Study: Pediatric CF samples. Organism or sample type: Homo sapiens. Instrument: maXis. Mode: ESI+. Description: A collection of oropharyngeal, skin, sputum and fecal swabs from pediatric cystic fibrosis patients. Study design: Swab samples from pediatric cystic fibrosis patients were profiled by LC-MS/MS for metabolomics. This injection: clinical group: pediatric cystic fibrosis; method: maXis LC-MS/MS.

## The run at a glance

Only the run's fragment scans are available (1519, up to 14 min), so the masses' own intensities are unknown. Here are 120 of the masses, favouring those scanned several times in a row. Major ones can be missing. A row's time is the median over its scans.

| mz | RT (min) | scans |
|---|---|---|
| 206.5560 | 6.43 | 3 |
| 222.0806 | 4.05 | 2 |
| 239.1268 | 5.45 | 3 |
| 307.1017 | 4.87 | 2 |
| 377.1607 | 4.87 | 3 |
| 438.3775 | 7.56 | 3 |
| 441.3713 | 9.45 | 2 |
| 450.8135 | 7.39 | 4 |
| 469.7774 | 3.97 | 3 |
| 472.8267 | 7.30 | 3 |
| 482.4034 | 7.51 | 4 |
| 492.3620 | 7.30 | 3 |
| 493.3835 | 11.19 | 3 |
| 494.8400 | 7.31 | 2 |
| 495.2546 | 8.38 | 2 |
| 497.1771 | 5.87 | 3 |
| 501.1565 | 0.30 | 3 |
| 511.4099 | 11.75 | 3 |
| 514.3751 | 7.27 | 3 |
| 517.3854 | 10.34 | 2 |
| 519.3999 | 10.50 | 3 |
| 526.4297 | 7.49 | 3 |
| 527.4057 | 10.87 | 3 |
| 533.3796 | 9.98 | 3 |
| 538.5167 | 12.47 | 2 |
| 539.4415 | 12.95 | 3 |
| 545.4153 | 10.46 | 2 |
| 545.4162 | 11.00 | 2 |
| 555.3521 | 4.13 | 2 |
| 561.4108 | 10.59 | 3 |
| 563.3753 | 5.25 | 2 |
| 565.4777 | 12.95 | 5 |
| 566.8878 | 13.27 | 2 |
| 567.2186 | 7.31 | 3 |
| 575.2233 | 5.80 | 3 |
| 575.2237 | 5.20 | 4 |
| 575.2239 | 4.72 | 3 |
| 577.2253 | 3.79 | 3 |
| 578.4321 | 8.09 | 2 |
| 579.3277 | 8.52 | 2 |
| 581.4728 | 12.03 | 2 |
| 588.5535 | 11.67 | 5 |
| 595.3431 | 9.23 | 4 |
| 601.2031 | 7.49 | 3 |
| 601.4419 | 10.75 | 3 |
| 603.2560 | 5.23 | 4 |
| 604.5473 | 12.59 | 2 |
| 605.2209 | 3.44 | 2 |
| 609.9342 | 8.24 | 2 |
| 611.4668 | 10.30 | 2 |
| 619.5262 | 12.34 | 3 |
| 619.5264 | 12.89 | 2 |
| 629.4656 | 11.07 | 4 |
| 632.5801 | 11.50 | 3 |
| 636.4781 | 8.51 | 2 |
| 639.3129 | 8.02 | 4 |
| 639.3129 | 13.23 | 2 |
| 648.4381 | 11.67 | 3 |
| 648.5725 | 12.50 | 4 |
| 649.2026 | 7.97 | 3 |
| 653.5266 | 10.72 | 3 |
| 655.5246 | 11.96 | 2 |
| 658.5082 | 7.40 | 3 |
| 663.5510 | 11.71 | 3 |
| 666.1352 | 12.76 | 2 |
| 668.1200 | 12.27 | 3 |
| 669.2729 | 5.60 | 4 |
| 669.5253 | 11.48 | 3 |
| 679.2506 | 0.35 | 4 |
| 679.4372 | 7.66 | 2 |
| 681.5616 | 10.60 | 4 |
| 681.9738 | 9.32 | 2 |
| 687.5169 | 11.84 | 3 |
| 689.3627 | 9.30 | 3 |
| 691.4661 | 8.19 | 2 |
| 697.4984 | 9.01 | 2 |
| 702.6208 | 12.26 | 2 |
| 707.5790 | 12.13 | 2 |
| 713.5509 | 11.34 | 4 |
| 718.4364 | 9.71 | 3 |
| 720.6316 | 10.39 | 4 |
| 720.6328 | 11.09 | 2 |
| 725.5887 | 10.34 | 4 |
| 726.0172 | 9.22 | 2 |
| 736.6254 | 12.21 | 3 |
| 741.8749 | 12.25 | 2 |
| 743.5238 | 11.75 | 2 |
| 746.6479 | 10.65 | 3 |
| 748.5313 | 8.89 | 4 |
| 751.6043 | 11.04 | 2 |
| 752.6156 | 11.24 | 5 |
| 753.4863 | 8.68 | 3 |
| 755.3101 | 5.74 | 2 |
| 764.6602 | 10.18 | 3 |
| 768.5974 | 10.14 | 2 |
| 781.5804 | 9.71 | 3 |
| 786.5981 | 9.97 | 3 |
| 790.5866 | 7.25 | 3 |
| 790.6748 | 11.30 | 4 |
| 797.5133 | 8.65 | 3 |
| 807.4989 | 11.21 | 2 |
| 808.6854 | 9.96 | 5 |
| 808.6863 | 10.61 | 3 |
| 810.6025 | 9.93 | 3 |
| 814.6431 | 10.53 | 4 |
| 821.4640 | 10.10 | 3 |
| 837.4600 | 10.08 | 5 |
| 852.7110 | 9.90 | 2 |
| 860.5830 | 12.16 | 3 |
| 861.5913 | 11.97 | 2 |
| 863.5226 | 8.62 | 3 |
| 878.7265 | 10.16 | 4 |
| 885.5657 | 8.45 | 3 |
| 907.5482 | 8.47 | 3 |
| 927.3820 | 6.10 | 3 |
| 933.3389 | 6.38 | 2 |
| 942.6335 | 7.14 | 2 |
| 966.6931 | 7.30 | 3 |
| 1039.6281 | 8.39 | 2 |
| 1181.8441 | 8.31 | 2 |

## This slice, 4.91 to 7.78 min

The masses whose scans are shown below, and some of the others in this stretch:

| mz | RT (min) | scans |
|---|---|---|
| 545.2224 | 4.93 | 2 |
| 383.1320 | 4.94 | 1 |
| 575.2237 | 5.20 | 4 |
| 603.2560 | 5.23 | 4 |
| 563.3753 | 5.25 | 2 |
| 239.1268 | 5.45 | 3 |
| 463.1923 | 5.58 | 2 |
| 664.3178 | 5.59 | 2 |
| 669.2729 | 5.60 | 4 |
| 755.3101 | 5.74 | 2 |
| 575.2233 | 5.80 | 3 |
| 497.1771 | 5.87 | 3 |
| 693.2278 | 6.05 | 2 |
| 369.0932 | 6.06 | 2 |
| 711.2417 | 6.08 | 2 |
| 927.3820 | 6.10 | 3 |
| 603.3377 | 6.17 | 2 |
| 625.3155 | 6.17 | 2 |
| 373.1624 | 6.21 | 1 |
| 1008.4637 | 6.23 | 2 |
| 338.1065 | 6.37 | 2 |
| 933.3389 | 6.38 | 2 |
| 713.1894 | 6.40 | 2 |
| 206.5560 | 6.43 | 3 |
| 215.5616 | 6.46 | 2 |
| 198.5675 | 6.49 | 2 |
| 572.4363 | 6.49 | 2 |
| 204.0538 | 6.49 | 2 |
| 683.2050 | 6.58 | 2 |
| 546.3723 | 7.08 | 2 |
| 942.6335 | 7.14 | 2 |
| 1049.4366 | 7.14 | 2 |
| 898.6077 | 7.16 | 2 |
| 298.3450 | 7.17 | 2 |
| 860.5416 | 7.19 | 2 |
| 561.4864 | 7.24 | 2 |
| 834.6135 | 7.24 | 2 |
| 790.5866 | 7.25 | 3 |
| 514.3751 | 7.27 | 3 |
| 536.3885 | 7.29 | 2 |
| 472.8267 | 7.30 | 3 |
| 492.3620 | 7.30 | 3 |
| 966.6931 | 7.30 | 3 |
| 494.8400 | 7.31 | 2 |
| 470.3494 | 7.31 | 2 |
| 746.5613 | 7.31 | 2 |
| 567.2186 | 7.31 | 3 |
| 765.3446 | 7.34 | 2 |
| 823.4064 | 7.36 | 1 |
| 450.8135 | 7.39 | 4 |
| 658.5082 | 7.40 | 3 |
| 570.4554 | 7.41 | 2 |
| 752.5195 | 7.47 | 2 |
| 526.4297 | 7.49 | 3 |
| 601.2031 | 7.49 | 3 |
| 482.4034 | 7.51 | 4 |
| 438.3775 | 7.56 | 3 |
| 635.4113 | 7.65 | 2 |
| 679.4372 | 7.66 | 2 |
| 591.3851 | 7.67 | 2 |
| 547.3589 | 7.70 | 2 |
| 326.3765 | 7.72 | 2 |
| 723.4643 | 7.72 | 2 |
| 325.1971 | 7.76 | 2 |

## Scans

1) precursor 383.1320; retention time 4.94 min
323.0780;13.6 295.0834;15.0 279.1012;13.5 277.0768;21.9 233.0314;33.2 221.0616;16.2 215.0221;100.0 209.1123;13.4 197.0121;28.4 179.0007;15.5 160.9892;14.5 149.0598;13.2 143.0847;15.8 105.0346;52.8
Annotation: Fragments with one fitting formula: 143.0847 C11H11+. Formula: undetermined. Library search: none.

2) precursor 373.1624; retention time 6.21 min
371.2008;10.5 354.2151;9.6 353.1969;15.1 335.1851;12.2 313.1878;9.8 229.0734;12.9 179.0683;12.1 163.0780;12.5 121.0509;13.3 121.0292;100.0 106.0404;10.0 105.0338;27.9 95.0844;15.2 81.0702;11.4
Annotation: Best ion formula, uncertain: C19H26NaO6+. A better scan would help confirm this.

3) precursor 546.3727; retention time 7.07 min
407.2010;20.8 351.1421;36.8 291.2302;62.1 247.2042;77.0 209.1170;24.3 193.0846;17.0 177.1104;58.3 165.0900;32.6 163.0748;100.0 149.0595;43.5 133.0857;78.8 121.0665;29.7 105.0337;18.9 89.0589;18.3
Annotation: Fragments with one fitting formula: 133.0857 C6H13O3+, 89.0589 C4H9O2+. Ranked ion formulas (unconfirmed): C27H52N3O8+, score 0.09. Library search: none.

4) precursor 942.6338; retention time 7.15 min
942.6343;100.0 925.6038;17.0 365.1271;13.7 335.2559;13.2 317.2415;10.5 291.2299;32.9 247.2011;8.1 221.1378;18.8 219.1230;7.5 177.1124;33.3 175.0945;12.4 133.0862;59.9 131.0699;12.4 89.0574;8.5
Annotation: Best ion formula, uncertain: C47H92NO17+. Estimated probability 0.51.
Peaks: 131.0699 C6H11O3+; 133.0862 C6H13O3+; 177.1124 C8H17O4+; 219.1230 C10H19O5+; 221.1378 C10H21O5+; 291.2299 C19H31O2+; 335.2559 C21H35O3+; 365.1271 C11H25O13+; 925.6038 C47H89O17+ (NH3 lost); 942.6343 C47H92NO17+ (precursor)

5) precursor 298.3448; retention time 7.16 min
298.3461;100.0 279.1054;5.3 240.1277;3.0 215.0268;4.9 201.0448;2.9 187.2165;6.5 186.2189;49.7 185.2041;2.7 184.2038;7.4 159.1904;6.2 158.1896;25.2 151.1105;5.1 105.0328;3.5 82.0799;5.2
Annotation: Ion formula C20H44N+; adduct and structure open. A better scan would help confirm this.

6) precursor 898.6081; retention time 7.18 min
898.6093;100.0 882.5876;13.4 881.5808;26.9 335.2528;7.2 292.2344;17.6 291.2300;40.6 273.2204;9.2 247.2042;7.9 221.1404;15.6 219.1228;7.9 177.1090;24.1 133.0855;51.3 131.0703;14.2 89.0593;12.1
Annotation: Best ion formula, uncertain: C45H88NO16+. A better scan would help confirm this. Estimated probability 0.74.
Peaks: 89.0593 C4H9O2+; 131.0703 C6H11O3+; 133.0855 C6H13O3+; 219.1228 C10H19O5+; 221.1404 C13H19NO2+•; 247.2042 C17H27O+; 273.2204 C19H29O+; 291.2300 C19H31O2+; 881.5808 C45H85O16+ (NH3 lost); 898.6093 C45H88NO16+ (precursor)

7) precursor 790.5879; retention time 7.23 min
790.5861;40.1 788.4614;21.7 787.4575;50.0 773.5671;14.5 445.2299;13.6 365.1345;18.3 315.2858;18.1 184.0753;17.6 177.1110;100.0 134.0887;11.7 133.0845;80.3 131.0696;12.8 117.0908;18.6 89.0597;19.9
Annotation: Best ion formula, uncertain: C39H84NO14+. A better scan would help confirm this.

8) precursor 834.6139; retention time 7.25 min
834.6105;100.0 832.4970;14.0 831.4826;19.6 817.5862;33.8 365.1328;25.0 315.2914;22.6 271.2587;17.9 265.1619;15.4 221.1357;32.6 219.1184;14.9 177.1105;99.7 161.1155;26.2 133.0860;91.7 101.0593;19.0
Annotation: Best ion formula, uncertain: C41H88NO15+. A better scan would help confirm this.

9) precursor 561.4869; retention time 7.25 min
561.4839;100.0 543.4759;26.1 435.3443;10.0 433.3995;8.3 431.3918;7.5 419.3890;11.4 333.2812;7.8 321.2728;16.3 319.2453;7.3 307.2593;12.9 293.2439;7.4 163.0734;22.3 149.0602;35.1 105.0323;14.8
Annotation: Best ion formula, uncertain: C36H65O4+.

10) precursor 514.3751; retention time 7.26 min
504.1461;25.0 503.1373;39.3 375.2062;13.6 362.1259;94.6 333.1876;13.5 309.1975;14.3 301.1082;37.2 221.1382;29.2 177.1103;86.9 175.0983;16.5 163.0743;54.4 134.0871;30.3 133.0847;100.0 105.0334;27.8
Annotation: Formula: undetermined. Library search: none.

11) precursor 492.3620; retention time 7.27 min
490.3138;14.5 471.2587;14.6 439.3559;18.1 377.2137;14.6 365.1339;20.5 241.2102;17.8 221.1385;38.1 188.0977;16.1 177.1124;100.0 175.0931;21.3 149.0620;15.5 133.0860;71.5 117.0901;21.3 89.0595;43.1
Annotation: Fragments with one fitting formula: 133.0860 C6H13O3+, 89.0595 C4H9O2+. Formula: undetermined. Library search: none.

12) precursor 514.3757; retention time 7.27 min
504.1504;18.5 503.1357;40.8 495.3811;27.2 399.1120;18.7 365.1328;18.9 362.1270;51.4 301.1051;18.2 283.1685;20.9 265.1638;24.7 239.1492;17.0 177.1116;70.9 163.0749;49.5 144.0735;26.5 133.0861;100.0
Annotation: Fragments with one fitting formula: 133.0861 C6H13O3+. Formula: undetermined. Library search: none.

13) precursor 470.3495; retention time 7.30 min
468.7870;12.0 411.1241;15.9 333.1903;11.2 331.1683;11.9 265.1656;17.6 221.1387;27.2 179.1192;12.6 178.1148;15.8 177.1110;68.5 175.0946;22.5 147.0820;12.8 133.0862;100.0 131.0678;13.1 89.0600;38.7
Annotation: Fragments with one fitting formula: 133.0862 C6H13O3+, 89.0600 C4H9O2+. Formula: undetermined. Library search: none.

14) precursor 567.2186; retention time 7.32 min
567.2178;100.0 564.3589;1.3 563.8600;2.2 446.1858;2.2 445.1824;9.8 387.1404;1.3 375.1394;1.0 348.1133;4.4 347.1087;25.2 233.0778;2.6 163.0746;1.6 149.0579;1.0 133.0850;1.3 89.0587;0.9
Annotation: C29H36NaO10+; most likely C29H36O10 as [M+Na]+. No structure assigned. Estimated probability 0.82.
Peaks: 133.0850 C6H13O3+; 163.0746 C10H11O2+; 233.0778 C11H14NaO4+; 347.1087 C16H20NaO7+; 387.1404 C19H24NaO7+ (C10H12O3 lost); 567.2178 C29H36NaO10+ (precursor)

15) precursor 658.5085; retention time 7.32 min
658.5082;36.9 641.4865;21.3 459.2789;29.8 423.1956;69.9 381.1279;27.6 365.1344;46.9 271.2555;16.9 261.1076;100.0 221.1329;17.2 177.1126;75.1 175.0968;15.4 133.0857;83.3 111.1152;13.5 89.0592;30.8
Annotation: C33H72NO11+; most likely C33H68O11 as [M+NH4]+. No structure assigned.

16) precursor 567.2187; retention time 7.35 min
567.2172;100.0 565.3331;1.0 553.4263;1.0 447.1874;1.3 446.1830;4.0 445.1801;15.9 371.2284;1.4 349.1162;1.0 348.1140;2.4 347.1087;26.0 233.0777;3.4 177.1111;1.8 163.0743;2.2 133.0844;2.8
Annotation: C29H36NaO10+; most likely C29H36O10 as [M+Na]+. No structure assigned. Estimated probability 0.82.
Peaks: 163.0743 C10H11O2+; 177.1111 C8H17O4+; 233.0777 C11H14NaO4+; 347.1087 C16H20NaO7+; 445.1801 C22H30NaO8+ (C7H6O2 lost); 567.2172 C29H36NaO10+ (precursor)

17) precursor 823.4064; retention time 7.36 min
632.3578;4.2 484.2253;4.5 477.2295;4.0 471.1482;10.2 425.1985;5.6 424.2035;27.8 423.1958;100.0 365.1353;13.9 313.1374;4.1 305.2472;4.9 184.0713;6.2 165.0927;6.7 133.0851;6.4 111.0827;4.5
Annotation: Best ion formula, uncertain: C40H64NaO16+. Estimated probability 0.78.
Peaks: 133.0851 C6H13O3+; 305.2472 C20H33O2+; 365.1353 C20H22NaO5+

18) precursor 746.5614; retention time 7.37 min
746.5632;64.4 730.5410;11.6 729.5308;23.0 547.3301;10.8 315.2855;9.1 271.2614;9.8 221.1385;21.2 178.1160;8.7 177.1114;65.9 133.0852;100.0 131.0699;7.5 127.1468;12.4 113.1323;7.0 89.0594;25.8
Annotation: Best ion formula, uncertain: C37H80NO13+. Estimated probability 0.53.
Ranked candidates for C37H76O13 [M+NH4]+: CCCCCCCCCCCCCOCCOCCOCCOCCOCCOCCOCCOCCOCCOCCOCCOCCO 0.28; CC(C)CCCCCCCCCCOCCOCCOCCOCCOCCOCCOCCOCCOCCOCCOCCOCCO 0.04; CCCCCCC(CCCCC)COCCOCCOCCOCCOCCOCCOCCOCCOCCOCCOCCOCCO 0.03; something else 0.65
Peaks: 89.0594 C4H9O2+; 113.1323 C8H17+; 127.1468 C9H19+; 131.0699 C6H11O3+; 133.0852 C6H13O3+; 177.1114 C8H17O4+; 221.1385 C10H21O5+; 271.2614 C17H35O2+; 547.3301 C24H51O13+ (C13H29N lost); 729.5308 C37H77O13+ (NH3 lost); 746.5632 C37H80NO13+ (precursor)

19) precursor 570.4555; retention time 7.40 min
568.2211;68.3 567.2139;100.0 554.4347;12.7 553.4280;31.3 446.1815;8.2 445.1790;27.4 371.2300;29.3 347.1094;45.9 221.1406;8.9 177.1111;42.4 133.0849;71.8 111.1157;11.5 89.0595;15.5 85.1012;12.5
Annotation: Ion formula C29H64NO9+; adduct and structure open.

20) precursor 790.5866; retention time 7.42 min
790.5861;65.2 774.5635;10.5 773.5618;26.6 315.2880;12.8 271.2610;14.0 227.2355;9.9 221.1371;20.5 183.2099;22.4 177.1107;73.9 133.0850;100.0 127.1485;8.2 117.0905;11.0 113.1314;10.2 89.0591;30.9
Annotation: Best ion formula, uncertain: C39H84NO14+. Estimated probability 0.67.
Ranked candidates for C39H80O14 [M+NH4]+: CCCCCCCCCCCCCOCCOCCOCCOCCOCCOCCOCCOCCOCCOCCOCCOCCOCCO 0.22; CC(C)CCCCCCCCCCOCCOCCOCCOCCOCCOCCOCCOCCOCCOCCOCCOCCOCCO 0.04; something else 0.74
Peaks: 89.0591 C4H9O2+; 113.1314 C8H17+; 117.0905 C6H13O2+; 127.1485 C9H19+; 133.0850 C6H13O3+; 177.1107 C8H17O4+; 183.2099 C13H27+; 221.1371 C10H21O5+; 227.2355 C15H31O+; 271.2610 C17H35O2+; 315.2880 C19H39O3+; 773.5618 C39H81O14+ (NH3 lost); 790.5861 C39H84NO14+ (precursor)

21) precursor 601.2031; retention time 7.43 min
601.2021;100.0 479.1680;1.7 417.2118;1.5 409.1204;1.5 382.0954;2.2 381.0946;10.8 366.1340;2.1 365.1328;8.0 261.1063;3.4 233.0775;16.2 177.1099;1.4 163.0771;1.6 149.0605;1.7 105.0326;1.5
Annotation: Best ion formula, uncertain: C32H34NaO10+. A better scan would help confirm this. Estimated probability 0.81.
Peaks: 105.0326 C7H5O+; 233.0775 C11H14NaO4+; 365.1328 C29H17+; 601.2021 C32H34NaO10+ (precursor)

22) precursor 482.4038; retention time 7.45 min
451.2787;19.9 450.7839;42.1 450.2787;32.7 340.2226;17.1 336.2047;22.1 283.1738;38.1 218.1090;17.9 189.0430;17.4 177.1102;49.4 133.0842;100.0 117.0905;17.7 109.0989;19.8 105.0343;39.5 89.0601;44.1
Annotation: Ion formula C25H56NO7+; adduct and structure open. A better scan would help confirm this. Much of the strong signal is not assigned to this ion.

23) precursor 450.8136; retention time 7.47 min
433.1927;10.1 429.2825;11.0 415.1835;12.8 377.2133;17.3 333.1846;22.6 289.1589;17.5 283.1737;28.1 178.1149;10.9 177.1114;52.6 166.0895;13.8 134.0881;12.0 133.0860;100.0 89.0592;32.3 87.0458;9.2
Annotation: Fragments with one fitting formula: 133.0860 C6H13O3+, 89.0592 C4H9O2+. Formula: undetermined. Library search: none.

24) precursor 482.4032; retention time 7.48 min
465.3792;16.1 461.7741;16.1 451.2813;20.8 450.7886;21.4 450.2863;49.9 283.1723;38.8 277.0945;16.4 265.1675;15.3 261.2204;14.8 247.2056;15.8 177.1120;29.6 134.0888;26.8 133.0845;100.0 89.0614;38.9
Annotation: Ion formula C25H56NO7+; adduct and structure open. A better scan would help confirm this. Much of the strong signal is not assigned to this ion.

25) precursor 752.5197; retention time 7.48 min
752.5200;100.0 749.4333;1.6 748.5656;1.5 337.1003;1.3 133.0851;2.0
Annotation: Best ion formula, uncertain: C42H75NO8P+. A better scan would help confirm this.

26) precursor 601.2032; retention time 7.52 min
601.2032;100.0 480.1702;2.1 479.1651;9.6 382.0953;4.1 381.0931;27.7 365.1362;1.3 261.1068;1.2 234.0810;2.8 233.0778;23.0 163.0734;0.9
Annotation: Best ion formula, uncertain: C32H34NaO10+. A better scan would help confirm this. Estimated probability 0.74.
Peaks: 233.0778 C11H14NaO4+; 381.0931 C19H18NaO7+; 479.1651 C25H28NaO8+ (C7H6O2 lost); 601.2032 C32H34NaO10+ (precursor)

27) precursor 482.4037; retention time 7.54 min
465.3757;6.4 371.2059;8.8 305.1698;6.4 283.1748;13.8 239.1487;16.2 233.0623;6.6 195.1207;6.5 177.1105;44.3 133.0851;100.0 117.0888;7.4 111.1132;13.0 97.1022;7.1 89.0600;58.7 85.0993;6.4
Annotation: C25H56NO7+; most likely C25H52O7 as [M+NH4]+. No structure assigned. Estimated probability 0.92. Likely class: Organooxygen compounds. A better scan would help confirm this.
Ranked candidates for C25H52O7 [M+NH4]+: CCCCCCCCCCCCCOCCOCCOCCOCCOCCOCCO 0.16; CC(C)CCCCCCCCCCOCCOCCOCCOCCOCCOCCO 0.12; something else 0.72
Peaks: 239.1487 C10H23O6+; 283.1748 C12H27O7+ (C13H29N lost); 465.3757 C25H53O7+ (NH3 lost)

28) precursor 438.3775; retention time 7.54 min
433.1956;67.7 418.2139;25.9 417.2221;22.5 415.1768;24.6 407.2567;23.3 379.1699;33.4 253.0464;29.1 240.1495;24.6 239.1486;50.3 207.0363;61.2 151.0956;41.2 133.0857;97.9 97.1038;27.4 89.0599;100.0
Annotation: Best ion formula, uncertain: C23H52NO6+. A better scan would help confirm this. Much of the strong signal is not assigned to this ion.

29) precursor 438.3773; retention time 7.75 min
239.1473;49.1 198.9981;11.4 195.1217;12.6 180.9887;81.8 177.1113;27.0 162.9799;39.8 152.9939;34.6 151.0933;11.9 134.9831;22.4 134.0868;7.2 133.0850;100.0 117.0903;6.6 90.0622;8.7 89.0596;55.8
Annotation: C23H52NO6+; most likely C23H48O6 as [M+NH4]+. No structure assigned. Estimated probability 0.93. Likely class: Organooxygen compounds.
Ranked candidates for C23H48O6 [M+NH4]+: 2-[2-[2-[2-(2-tridecoxyethoxy)ethoxy]ethoxy]ethoxy]ethanol, CCCCCCCCCCCCCOCCOCCOCCOCCOCCO 0.20; CCCCCCCCCCCC(C)OCCOCCOCCOCCOCCO (in silico) 0.07; something else 0.73
Peaks: 117.0903 C6H13O2+; 195.1217 C8H19O5+; 239.1473 C10H23O6+ (C13H29N lost)

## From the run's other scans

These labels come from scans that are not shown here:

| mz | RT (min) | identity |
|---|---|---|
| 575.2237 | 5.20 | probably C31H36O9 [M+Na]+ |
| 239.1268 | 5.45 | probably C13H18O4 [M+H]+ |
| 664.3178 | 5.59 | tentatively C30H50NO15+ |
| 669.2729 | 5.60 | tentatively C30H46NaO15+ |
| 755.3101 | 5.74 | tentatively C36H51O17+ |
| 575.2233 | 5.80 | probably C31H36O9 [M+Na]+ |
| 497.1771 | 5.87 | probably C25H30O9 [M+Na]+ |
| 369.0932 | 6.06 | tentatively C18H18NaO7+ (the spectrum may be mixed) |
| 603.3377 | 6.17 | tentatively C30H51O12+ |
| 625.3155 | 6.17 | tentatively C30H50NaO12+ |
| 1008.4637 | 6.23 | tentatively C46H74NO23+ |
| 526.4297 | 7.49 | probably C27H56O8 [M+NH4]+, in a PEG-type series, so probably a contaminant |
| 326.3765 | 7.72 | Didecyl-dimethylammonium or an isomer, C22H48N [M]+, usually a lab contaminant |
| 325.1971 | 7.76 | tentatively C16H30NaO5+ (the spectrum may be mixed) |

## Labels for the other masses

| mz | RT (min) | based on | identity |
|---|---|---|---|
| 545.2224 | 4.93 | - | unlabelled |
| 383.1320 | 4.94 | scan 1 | unlabelled |
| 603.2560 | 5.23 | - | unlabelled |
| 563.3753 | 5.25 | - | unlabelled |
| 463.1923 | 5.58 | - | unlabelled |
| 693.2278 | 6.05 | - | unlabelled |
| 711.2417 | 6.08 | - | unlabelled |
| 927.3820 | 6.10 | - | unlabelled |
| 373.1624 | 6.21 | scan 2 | tentatively C19H26NaO6+ |
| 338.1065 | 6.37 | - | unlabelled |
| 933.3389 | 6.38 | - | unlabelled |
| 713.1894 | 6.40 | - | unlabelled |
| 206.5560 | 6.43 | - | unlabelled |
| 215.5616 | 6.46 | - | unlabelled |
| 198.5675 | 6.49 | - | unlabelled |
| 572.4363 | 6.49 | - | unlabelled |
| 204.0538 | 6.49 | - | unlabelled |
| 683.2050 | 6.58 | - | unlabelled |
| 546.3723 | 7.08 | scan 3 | unlabelled |
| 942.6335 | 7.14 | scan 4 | tentatively C47H92NO17+ |
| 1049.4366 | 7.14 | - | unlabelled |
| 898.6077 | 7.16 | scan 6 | tentatively C45H88NO16+ |
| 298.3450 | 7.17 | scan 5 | probably C20H44N+ |
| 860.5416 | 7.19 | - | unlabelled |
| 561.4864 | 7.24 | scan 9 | tentatively C36H65O4+ |
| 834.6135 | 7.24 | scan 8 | tentatively C41H88NO15+ |
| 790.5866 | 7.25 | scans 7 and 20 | tentatively C39H84NO14+ |
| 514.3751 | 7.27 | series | likely an ethoxylated polymer, in a series 44.026 Da apart in neutral mass |
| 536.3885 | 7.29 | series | likely an ethoxylated polymer, in a series 44.026 Da apart in neutral mass |
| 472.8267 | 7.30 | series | likely an ethoxylated polymer, in a series 44.026 Da apart in neutral mass |
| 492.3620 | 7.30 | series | likely an ethoxylated polymer, in a series 44.026 Da apart in neutral mass |
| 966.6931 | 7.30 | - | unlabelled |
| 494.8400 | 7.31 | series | likely an ethoxylated polymer, in a series 44.026 Da apart in neutral mass |
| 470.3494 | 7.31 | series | likely an ethoxylated polymer, in a series 44.026 Da apart in neutral mass |
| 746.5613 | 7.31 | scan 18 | tentatively C37H80NO13+ |
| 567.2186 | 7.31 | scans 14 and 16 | probably C29H36O10 [M+Na]+ |
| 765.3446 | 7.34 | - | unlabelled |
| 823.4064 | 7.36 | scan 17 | tentatively C40H64NaO16+ |
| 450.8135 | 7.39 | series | likely an ethoxylated polymer, in a series 44.026 Da apart in neutral mass |
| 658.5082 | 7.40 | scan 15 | probably C33H68O11 [M+NH4]+, in a PEG-type series, so probably a contaminant |
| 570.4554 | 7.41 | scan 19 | probably C29H64NO9+, in a PEG-type series, so probably a contaminant |
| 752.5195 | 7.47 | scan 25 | tentatively C42H75NO8P+ |
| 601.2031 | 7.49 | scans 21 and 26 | tentatively C32H34NaO10+ |
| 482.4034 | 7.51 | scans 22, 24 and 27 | probably C25H52O7 [M+NH4]+, in a PEG-type series, so probably a contaminant |
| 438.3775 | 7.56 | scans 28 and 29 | probably C23H48O6 [M+NH4]+, in a PEG-type series, so probably a contaminant |
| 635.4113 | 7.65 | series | likely an ethoxylated polymer, in a series 44.026 Da apart in neutral mass |
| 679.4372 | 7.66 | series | likely an ethoxylated polymer, in a series 44.026 Da apart in neutral mass |
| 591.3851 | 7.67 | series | likely an ethoxylated polymer, in a series 44.026 Da apart in neutral mass |
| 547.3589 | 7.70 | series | likely an ethoxylated polymer, in a series 44.026 Da apart in neutral mass |
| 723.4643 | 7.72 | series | likely an ethoxylated polymer, in a series 44.026 Da apart in neutral mass |